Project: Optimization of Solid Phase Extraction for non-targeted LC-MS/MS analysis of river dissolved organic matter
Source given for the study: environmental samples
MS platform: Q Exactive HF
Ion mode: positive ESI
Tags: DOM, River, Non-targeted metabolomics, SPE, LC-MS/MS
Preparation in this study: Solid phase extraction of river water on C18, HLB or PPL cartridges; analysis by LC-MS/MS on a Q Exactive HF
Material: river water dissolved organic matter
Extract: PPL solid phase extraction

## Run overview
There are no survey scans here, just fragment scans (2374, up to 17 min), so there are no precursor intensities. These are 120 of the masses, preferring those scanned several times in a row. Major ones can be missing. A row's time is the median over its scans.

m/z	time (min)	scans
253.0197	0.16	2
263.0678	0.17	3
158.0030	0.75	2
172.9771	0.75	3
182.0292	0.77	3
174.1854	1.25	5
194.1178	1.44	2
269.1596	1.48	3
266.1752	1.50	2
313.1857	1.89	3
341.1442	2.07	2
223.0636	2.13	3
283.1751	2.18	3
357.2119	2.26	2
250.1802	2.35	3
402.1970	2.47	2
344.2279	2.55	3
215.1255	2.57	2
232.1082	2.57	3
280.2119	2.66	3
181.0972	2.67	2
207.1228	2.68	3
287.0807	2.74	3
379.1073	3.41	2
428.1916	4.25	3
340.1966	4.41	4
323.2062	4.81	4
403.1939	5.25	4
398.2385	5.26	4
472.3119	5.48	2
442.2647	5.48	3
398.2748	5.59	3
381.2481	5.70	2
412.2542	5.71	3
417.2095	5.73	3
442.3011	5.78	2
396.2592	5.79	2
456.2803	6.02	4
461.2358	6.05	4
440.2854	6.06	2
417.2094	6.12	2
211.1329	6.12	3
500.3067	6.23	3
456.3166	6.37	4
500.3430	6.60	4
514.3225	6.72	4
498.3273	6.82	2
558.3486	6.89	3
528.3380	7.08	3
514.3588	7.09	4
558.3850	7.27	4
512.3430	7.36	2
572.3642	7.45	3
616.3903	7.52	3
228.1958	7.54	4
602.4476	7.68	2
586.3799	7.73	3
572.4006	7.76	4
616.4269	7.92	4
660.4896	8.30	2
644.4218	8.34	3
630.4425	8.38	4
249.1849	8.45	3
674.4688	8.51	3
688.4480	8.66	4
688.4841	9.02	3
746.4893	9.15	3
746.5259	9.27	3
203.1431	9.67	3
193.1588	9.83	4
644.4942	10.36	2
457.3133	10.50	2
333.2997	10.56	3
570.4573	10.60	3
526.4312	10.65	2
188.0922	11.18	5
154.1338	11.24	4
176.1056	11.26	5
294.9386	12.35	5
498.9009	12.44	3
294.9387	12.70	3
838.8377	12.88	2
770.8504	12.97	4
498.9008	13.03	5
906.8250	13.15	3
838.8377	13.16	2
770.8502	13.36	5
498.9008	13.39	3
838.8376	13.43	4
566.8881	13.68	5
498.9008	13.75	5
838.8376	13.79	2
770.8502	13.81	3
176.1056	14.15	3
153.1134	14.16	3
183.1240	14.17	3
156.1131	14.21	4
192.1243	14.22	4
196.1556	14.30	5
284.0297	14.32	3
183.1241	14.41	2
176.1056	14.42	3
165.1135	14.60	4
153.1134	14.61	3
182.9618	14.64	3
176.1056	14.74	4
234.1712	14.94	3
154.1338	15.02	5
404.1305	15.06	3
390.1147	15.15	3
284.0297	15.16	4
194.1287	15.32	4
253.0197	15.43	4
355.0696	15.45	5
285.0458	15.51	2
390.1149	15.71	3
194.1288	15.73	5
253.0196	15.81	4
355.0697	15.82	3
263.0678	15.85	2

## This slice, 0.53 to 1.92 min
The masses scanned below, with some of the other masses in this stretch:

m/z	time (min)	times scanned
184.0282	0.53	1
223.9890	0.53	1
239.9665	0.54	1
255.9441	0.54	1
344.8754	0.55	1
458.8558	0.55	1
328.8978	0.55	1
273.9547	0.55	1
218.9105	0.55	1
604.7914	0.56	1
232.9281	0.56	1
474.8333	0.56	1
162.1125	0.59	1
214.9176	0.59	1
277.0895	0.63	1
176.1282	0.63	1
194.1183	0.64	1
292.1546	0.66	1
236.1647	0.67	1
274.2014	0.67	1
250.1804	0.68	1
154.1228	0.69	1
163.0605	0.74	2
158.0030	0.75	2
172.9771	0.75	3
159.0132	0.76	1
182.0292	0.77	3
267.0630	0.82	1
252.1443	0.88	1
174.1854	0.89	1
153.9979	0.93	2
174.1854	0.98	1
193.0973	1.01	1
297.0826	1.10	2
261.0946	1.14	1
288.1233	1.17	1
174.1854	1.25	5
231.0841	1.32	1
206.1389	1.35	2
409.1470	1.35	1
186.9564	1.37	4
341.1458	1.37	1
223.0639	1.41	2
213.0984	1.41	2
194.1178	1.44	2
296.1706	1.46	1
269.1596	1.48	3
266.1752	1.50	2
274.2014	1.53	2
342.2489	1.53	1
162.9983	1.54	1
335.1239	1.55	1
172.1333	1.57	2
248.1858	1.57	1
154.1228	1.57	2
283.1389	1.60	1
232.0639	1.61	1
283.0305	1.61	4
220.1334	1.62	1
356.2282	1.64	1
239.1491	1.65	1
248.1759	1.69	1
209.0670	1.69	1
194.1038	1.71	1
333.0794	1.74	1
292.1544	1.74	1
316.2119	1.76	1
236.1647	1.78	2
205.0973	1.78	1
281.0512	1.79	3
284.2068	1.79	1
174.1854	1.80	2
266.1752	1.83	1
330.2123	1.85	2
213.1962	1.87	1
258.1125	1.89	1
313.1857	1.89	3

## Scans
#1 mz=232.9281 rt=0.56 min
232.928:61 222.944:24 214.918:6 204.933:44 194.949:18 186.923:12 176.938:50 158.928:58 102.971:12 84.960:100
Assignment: Reads as inorganic or metal-containing ion. (p = 0.80)

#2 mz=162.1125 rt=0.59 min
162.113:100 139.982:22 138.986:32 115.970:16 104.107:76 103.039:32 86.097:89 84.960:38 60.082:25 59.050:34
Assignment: The ion is C7H16NO3+. (p = 0.97).
Assigned peaks: 59.050 C3H7O+; 60.082 C3H10N+; 86.097 C5H12N+ (C2H4O3 lost); 103.039 C4H7O3+ (C3H9N lost); 104.107 C5H14NO+ (C2H2O2 lost); 162.113 C7H16NO3+ (precursor)

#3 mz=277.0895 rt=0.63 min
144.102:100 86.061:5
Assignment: Low-mass fragments fit 86.061 C4H8NO+.

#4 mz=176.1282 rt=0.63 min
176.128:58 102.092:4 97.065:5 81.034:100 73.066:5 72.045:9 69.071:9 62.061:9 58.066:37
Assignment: The ion is C8H18NO3+. (p = 0.96).
Assigned peaks: 58.066 C3H8N+; 62.061 C2H8NO+; 69.071 C5H9+; 72.045 C3H6NO+; 73.066 C4H9O+; 81.034 C5H5O+; 97.065 C6H9O+; 102.092 C5H12NO+ (C3H6O2 lost); 176.128 C8H18NO3+ (precursor)

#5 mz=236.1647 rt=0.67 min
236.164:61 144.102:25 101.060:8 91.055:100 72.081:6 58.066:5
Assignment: Likely formula C14H22NO2 ([M]+, ion C14H22NO2+). (p = 0.71).
Assigned peaks: 58.066 C3H8N+; 72.081 C4H10N+; 91.055 C7H7+; 101.060 C5H9O2+; 144.102 C7H14NO2+ (C7H8 lost); 236.164 C14H22NO2+ (precursor)
Possible structures for C14H22NO2 [M]+ (probability): 17% C[N+](C)(CCCCC(=O)O)Cc1ccccc1 (in silico); 83% other

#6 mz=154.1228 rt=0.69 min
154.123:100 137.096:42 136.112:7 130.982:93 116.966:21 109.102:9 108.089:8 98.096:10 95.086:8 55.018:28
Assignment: The ion is C9H16NO+.

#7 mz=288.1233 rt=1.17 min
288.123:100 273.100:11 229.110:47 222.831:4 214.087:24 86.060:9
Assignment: The ion is C16H18NO4+. (p = 1.00).
Assigned peaks: 86.060 C4H8NO+; 214.087 C13H12NO2+ (C3H6O2 lost); 229.110 C14H15NO2+•; 273.100 C15H15NO4+•; 288.123 C16H18NO4+ (precursor)

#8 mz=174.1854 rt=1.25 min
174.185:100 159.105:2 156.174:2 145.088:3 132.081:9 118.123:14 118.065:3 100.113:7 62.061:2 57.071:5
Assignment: Likely formula C10H23NO ([M+H]+, ion C10H24NO+). (p = 0.99). Likely class: Organonitrogen compounds.
Assigned peaks: 57.071 C4H9+; 62.061 C2H8NO+; 100.113 C6H14N+ (C4H10O lost); 118.123 C6H16NO+ (C4H8 lost); 156.174 C10H22N+ (H2O lost); 174.185 C10H24NO+ (precursor)

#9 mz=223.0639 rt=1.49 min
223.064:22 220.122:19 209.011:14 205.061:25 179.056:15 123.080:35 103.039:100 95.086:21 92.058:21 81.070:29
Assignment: Low-mass fragments fit 103.039 C4H7O3+, 95.086 C7H11+, 81.070 C6H9+.

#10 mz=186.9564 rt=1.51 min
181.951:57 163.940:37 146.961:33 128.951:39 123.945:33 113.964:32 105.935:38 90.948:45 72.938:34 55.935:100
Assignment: Reads as inorganic or metal-containing ion. (p = 0.80)

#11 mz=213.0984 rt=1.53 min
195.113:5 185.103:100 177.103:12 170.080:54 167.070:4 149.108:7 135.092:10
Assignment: [M+H]+ of C8H12N4O3; best candidate, uncertain: CN(C=O)c1c(N)n(C)c(=O)n(C)c1=O. (p = 0.70).
Assigned peaks: 170.080 C6H10N4O2+•; 185.103 C7H13N4O2+ (CO lost)
Possible structures for C8H12N4O3 [M+H]+ (probability): 70% CN(C=O)c1c(N)n(C)c(=O)n(C)c1=O; 30% other

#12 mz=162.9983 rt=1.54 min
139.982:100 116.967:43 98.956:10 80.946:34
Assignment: Reads as inorganic or metal-containing ion. (p = 0.80)

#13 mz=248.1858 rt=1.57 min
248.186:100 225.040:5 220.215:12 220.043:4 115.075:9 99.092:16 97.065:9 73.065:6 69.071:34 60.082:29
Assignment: The ion is C12H26NO4+. (p = 1.00).
Assigned peaks: 60.082 C3H10N+; 69.071 C5H9+; 73.065 C4H9O+; 97.065 C6H9O+; 115.075 C6H11O2+; 248.186 C12H26NO4+ (precursor)
Possible structures for C12H26NO4 [M]+ (probability): 11% C[N+](C)(C)CCCCCC(=O)OCC(O)CO (in silico); 89% other

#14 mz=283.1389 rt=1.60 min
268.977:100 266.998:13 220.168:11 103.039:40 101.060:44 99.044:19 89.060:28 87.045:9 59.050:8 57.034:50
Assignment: Low-mass fragments fit 103.039 C4H7O3+, 101.060 C5H9O2+, 89.060 C4H9O2+, 87.045 C4H7O2+.

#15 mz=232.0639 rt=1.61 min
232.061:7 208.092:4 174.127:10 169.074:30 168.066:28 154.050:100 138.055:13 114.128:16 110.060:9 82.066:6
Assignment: Best formula C9H13NO4S as [M+H]+; not identified further.
Assigned peaks: 82.066 C5H8N+; 110.060 C6H8NO+; 138.055 C7H8NO2+ (C2H6O2S lost); 154.050 C7H8NO3+ (C2H6OS lost); 168.066 C8H10NO3+ (CH4OS lost); 169.074 C8H11NO3+•

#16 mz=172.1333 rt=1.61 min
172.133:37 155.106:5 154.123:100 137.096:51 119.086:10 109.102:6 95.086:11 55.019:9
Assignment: gabapentin, C9H17NO2, [M+H]+, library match (level 2). SMILES NCC1(CC(=O)O)CCCCC1.
Assigned peaks: 55.019 C3H3O+; 95.086 C7H11+ (C2H7NO2 lost); 109.102 C8H13+ (CH5NO2 lost); 119.086 C9H11+ (2 H2O + NH3 lost); 137.096 C9H13O+ (H2O + NH3 lost); 154.123 C9H16NO+ (H2O lost); 155.106 C9H15O2+ (NH3 lost); 172.133 C9H18NO2+ (precursor)

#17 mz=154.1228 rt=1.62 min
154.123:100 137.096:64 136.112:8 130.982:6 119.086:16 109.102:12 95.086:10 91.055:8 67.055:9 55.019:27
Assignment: Comes out with scan 16, and the two masses fit one molecule, C9H17NO2, as [M+H]+ there and [M+H-H2O]+ here. So this ion is probably C9H16NO+.
Assigned peaks: 55.019 C3H3O+ (C6H13N lost); 67.055 C5H7+ (C4H9NO lost); 91.055 C7H7+; 95.086 C7H11+ (C2H5NO lost); 109.102 C8H13+ (CH3NO lost); 119.086 C9H11+ (H2O + NH3 lost); 136.112 C9H14N+ (H2O lost); 137.096 C9H13O+ (NH3 lost); 154.123 C9H16NO+ (precursor)

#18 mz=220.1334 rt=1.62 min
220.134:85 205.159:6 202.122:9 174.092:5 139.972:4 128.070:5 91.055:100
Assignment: The ion is C13H18NO2+. (p = 1.00).
Assigned peaks: 91.055 C7H7+; 128.070 C6H10NO2+ (C7H8 lost); 174.092 C11H12NO+ (C2H6O lost); 202.122 C13H16NO+ (H2O lost); 220.134 C13H18NO2+ (precursor)

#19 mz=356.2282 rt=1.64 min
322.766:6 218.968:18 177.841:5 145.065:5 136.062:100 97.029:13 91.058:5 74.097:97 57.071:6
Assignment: Low-mass fragments fit 136.062 C5H6N5+, 97.029 C5H5O2+.

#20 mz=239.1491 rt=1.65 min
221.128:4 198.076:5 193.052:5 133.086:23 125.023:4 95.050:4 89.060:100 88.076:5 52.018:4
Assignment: [M+H]+ of C10H22O6; best candidate, uncertain: pentaethylene glycol, OCCOCCOCCOCCOCCO. (p = 0.57).
Assigned peaks: 89.060 C4H9O2+; 95.050 C6H7O+; 133.086 C6H13O3+
Possible structures for C10H22O6 [M+H]+ (probability): 57% pentaethylene glycol, OCCOCCOCCOCCOCCO; 43% other

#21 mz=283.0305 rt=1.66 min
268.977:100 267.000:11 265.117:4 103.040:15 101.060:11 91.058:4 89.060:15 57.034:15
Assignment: Reads as inorganic or metal-containing ion. This scan alone may not settle the call. (p = 0.78)

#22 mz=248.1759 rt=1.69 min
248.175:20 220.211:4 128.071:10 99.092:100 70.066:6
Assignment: Likely formula C14H21N3O ([M+H]+, ion C14H22N3O+). (p = 1.00).
Assigned peaks: 70.066 C4H8N+; 99.092 C5H11N2+; 248.175 C14H22N3O+ (precursor)
Possible structures for C14H21N3O [M+H]+ (probability): 49% N-(2,6-dimethylphenyl)-2-piperazin-1-ylacetamide, Cc1cccc(C)c1NC(=O)CN1CCNCC1; 51% other

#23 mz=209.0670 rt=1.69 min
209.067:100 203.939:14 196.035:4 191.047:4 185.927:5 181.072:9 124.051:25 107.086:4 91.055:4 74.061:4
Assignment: Tentative composition C8H9N4O3+. (p = 0.51).
Assigned peaks: 124.051 C5H6N3O+ (C3H3NO2 lost); 181.072 C7H9N4O2+ (CO lost); 209.067 C8H9N4O3+ (precursor)

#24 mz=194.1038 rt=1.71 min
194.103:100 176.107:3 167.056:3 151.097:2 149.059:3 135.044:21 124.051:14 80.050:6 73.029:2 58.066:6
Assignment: Tentative composition C8H12N5O+. (p = 0.51).
Assigned peaks: 58.066 C3H8N+; 80.050 C5H6N+; 124.051 C5H6N3O+ (C3H6N2 lost); 149.059 C7H7N3O+•; 151.097 C7H11N4+ (HNCO lost); 194.103 C8H12N5O+ (precursor)

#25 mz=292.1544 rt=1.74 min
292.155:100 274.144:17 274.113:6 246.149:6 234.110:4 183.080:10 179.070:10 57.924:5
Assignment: Likely formula C16H21NO4 ([M+H]+, ion C16H22NO4+). (p = 0.80).
Assigned peaks: 179.070 C10H11O3+; 246.149 C15H20NO2+ (CH2O2 lost); 274.144 C16H20NO3+ (H2O lost); 292.155 C16H22NO4+ (precursor)
Possible structures for C16H21NO4 [M+H]+ (probability): 20% COC(=O)C12CCN(C)C(C1)C(O)c1ccc(OC)cc12; 80% other

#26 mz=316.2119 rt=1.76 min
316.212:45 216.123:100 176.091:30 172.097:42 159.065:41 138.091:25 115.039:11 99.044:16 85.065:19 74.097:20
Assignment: [M+H]+ of C16H29NO5; best candidate, uncertain: COC(=O)CCC(=O)OCCN1C(C)(C)CC(O)CC1(C)C. (p = 0.60).
Assigned peaks: 74.097 C4H12N+; 85.065 C5H9O+; 99.044 C5H7O2+; 115.039 C5H7O3+; 138.091 C8H12NO+; 159.065 C7H11O4+; 172.097 C8H14NO3+; 176.091 C7H14NO4+; 216.123 C10H18NO4+; 316.212 C16H30NO5+ (precursor)
Possible structures for C16H29NO5 [M+H]+ (probability): 60% COC(=O)CCC(=O)OCCN1C(C)(C)CC(O)CC1(C)C; 6% C=C(CC(=O)OC)OOCCN1C(C)(C)CC(O)CC1(C)C; 3% COC(=O)CCC(=O)OCCN1C(C)(C)CCC(O)C1(C)C; 31% other

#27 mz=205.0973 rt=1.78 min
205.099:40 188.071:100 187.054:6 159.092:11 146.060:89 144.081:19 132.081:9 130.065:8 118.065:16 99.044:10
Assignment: C11H12N2O2, seen as [M+H]+. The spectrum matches Tryptophan, NC(Cc1c[nH]c2ccccc12)C(=O)O (MSI level 2). The spectrum does not separate it from O=C(O)CNCc1c[nH]c2ccccc12.
Assigned peaks: 118.065 C8H8N+ (C3H5NO2 lost); 130.065 C9H8N+ (C2H5NO2 lost); 132.081 C9H10N+ (C2H3NO2 lost); 144.081 C10H10N+ (CH3NO2 lost); 146.060 C9H8NO+ (C2H5NO lost); 159.092 C10H11N2+ (CH2O2 lost); 188.071 C11H10NO2+ (NH3 lost); 205.099 C11H13N2O2+ (precursor)

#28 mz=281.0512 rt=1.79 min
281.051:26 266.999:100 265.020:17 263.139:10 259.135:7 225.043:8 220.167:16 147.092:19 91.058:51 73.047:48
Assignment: Reads as siloxane background ion. (p = 0.95)

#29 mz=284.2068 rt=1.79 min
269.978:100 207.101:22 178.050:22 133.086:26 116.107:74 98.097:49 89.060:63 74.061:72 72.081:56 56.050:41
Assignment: Low-mass fragments fit 72.081 C4H10N+.

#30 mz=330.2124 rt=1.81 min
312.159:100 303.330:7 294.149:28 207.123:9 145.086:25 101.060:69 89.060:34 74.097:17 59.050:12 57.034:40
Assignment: Tentative composition C13H32NO8+. (p = 0.57).
Assigned peaks: 57.034 C3H5O+; 59.050 C3H7O+; 89.060 C4H9O2+; 101.060 C5H9O2+; 145.086 C7H13O3+
Possible structures for C13H28O8 [M+NH4]+ (probability): 12% OCCOCCOCC(COCCOCCO)OCCO; 11% pentaerythritol ethoxylate (3/4 EO/OH), OCCOCC(COCCO)(COCCO)COCCO; 4% 1-[1,5,5-tris(1-hydroxyethoxy)pentoxy]ethanol, CC(O)OC(CCCC(OC(C)O)OC(C)O)OC(C)O; 3% OCCOCCOCCOCC(COCCO)OCCO (in silico); 70% other

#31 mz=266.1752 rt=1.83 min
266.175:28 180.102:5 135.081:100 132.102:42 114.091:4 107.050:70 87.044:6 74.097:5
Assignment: The ion is C15H24NO3+. (p = 1.00).
Assigned peaks: 74.097 C4H12N+; 87.044 C4H7O2+; 107.050 C7H7O+; 114.091 C6H12NO+; 132.102 C6H14NO2+; 135.081 C9H11O+; 180.102 C10H14NO2+ (C5H10O lost); 266.175 C15H24NO3+ (precursor)

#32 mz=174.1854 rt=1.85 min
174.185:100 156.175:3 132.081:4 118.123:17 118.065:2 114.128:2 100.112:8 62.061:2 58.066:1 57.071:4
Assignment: Likely 2-(dibutylamino)ethanol, CCCCN(CCO)CCCC (C10H23NO, [M+H]+). (p = 0.81).
Assigned peaks: 57.071 C4H9+; 58.066 C3H8N+; 62.061 C2H8NO+; 100.112 C6H14N+ (C4H10O lost); 114.128 C7H16N+ (C3H8O lost); 118.123 C6H16NO+ (C4H8 lost); 156.175 C10H22N+ (H2O lost); 174.185 C10H24NO+ (precursor)
Possible structures for C10H23NO [M+H]+ (probability): 81% 2-(dibutylamino)ethanol, CCCCN(CCO)CCCC; 19% other

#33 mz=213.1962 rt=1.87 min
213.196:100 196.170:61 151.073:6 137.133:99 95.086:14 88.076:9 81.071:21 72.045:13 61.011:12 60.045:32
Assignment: The ion is C12H25N2O+. (p = 0.99).
Assigned peaks: 60.045 C2H6NO+; 72.045 C3H6NO+; 81.071 C6H9+; 88.076 C4H10NO+; 95.086 C7H11+; 137.133 C10H17+ (C2H8N2O lost); 196.170 C12H22NO+ (NH3 lost); 213.196 C12H25N2O+ (precursor)

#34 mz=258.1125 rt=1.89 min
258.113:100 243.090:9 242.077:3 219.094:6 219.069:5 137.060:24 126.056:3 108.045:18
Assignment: Likely formula C15H15NO3 ([M+H]+, ion C15H16NO3+). (p = 0.86).
Assigned peaks: 108.045 C6H6NO+; 137.060 C8H9O2+; 243.090 C14H13NO3+•; 258.113 C15H16NO3+ (precursor)

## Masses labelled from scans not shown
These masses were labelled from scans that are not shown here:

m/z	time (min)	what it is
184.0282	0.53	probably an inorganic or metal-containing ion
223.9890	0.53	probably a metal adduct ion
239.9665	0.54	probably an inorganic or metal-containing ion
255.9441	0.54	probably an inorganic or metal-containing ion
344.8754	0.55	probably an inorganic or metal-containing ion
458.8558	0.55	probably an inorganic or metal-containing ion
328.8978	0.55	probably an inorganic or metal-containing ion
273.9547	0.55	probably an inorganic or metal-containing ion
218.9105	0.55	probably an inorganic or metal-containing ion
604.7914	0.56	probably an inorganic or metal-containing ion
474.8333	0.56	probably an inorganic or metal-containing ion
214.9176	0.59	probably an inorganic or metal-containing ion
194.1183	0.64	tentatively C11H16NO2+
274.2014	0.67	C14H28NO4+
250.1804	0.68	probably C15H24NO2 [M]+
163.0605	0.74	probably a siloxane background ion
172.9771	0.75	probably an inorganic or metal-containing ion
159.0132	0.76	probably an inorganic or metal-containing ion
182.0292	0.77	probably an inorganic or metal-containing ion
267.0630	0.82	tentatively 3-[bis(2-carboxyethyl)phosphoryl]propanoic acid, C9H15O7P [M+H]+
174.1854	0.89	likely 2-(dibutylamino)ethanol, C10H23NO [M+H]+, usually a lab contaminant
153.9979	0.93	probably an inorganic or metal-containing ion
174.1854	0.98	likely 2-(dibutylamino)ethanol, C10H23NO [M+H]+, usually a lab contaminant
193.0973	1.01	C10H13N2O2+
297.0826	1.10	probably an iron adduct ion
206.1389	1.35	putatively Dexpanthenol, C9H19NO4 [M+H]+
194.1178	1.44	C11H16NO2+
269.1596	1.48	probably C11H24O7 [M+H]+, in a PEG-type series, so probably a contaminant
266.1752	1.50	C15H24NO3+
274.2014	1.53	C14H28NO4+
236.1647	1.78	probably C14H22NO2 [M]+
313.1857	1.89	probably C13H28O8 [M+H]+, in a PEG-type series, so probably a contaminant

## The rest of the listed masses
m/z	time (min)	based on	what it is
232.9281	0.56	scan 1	probably an inorganic or metal-containing ion
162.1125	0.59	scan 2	C7H16NO3+
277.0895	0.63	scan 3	unknown
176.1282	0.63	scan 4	C8H18NO3+
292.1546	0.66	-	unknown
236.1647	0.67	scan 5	probably C14H22NO2 [M]+
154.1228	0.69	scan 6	probably C9H16NO+
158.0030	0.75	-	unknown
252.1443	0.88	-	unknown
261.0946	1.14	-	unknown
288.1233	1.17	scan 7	C16H18NO4+
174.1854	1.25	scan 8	probably C10H23NO [M+H]+
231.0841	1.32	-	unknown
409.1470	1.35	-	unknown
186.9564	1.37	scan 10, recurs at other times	probably an inorganic or metal-containing ion (perhaps background, or a peak's tail)
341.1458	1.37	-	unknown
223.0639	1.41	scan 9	unknown
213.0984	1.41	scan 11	tentatively CN(C=O)c1c(N)n(C)c(=O)n(C)c1=O, C8H12N4O3 [M+H]+
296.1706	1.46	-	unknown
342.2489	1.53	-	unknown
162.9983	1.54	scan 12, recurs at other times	probably an inorganic or metal-containing ion (perhaps background, or a peak's tail)
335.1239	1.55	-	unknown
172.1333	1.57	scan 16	putatively gabapentin, C9H17NO2 [M+H]+
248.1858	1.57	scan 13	C12H26NO4+
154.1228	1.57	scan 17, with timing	probably [M+H-H2O]+ of the molecule that gives 172.1333 (putatively gabapentin)
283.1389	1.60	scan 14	unknown
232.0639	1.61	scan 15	probably C9H13NO4S [M+H]+
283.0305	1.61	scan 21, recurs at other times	probably an inorganic or metal-containing ion (perhaps background, or a peak's tail)
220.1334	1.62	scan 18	C13H18NO2+
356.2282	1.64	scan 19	unknown
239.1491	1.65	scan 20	tentatively pentaethylene glycol, C10H22O6 [M+H]+, usually a lab contaminant
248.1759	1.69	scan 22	probably C14H21N3O [M+H]+
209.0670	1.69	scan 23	tentatively C8H9N4O3+
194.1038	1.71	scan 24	tentatively C8H12N5O+
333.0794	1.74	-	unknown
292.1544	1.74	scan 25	probably C16H21NO4 [M+H]+
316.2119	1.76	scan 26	tentatively COC(=O)CCC(=O)OCCN1C(C)(C)CC(O)CC1(C)C, C16H29NO5 [M+H]+, usually a lab contaminant
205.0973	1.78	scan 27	putatively Tryptophan or an isomer, C11H12N2O2 [M+H]+
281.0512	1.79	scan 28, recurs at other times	probably a siloxane background ion (perhaps background, or a peak's tail)
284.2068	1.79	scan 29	unknown
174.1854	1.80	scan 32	likely 2-(dibutylamino)ethanol, C10H23NO [M+H]+, usually a lab contaminant
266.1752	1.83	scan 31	C15H24NO3+
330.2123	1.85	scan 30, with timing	probably [M+NH4]+ of the molecule that gives 313.1857 (C13H28O8), in a PEG-type series, so probably a contaminant
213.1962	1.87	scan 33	C12H25N2O+
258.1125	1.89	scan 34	probably C15H15NO3 [M+H]+

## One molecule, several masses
- At 1.57 min, 2 masses probably come from one molecule, putatively gabapentin (C9H17NO2): 172.1333 [M+H]+ and 154.1228 [M+H-H2O]+.
- At 1.89 min, 2 masses probably come from one molecule, C13H28O8, in a PEG-type series, so probably a contaminant: 313.1857 [M+H]+ and 330.2123 [M+NH4]+.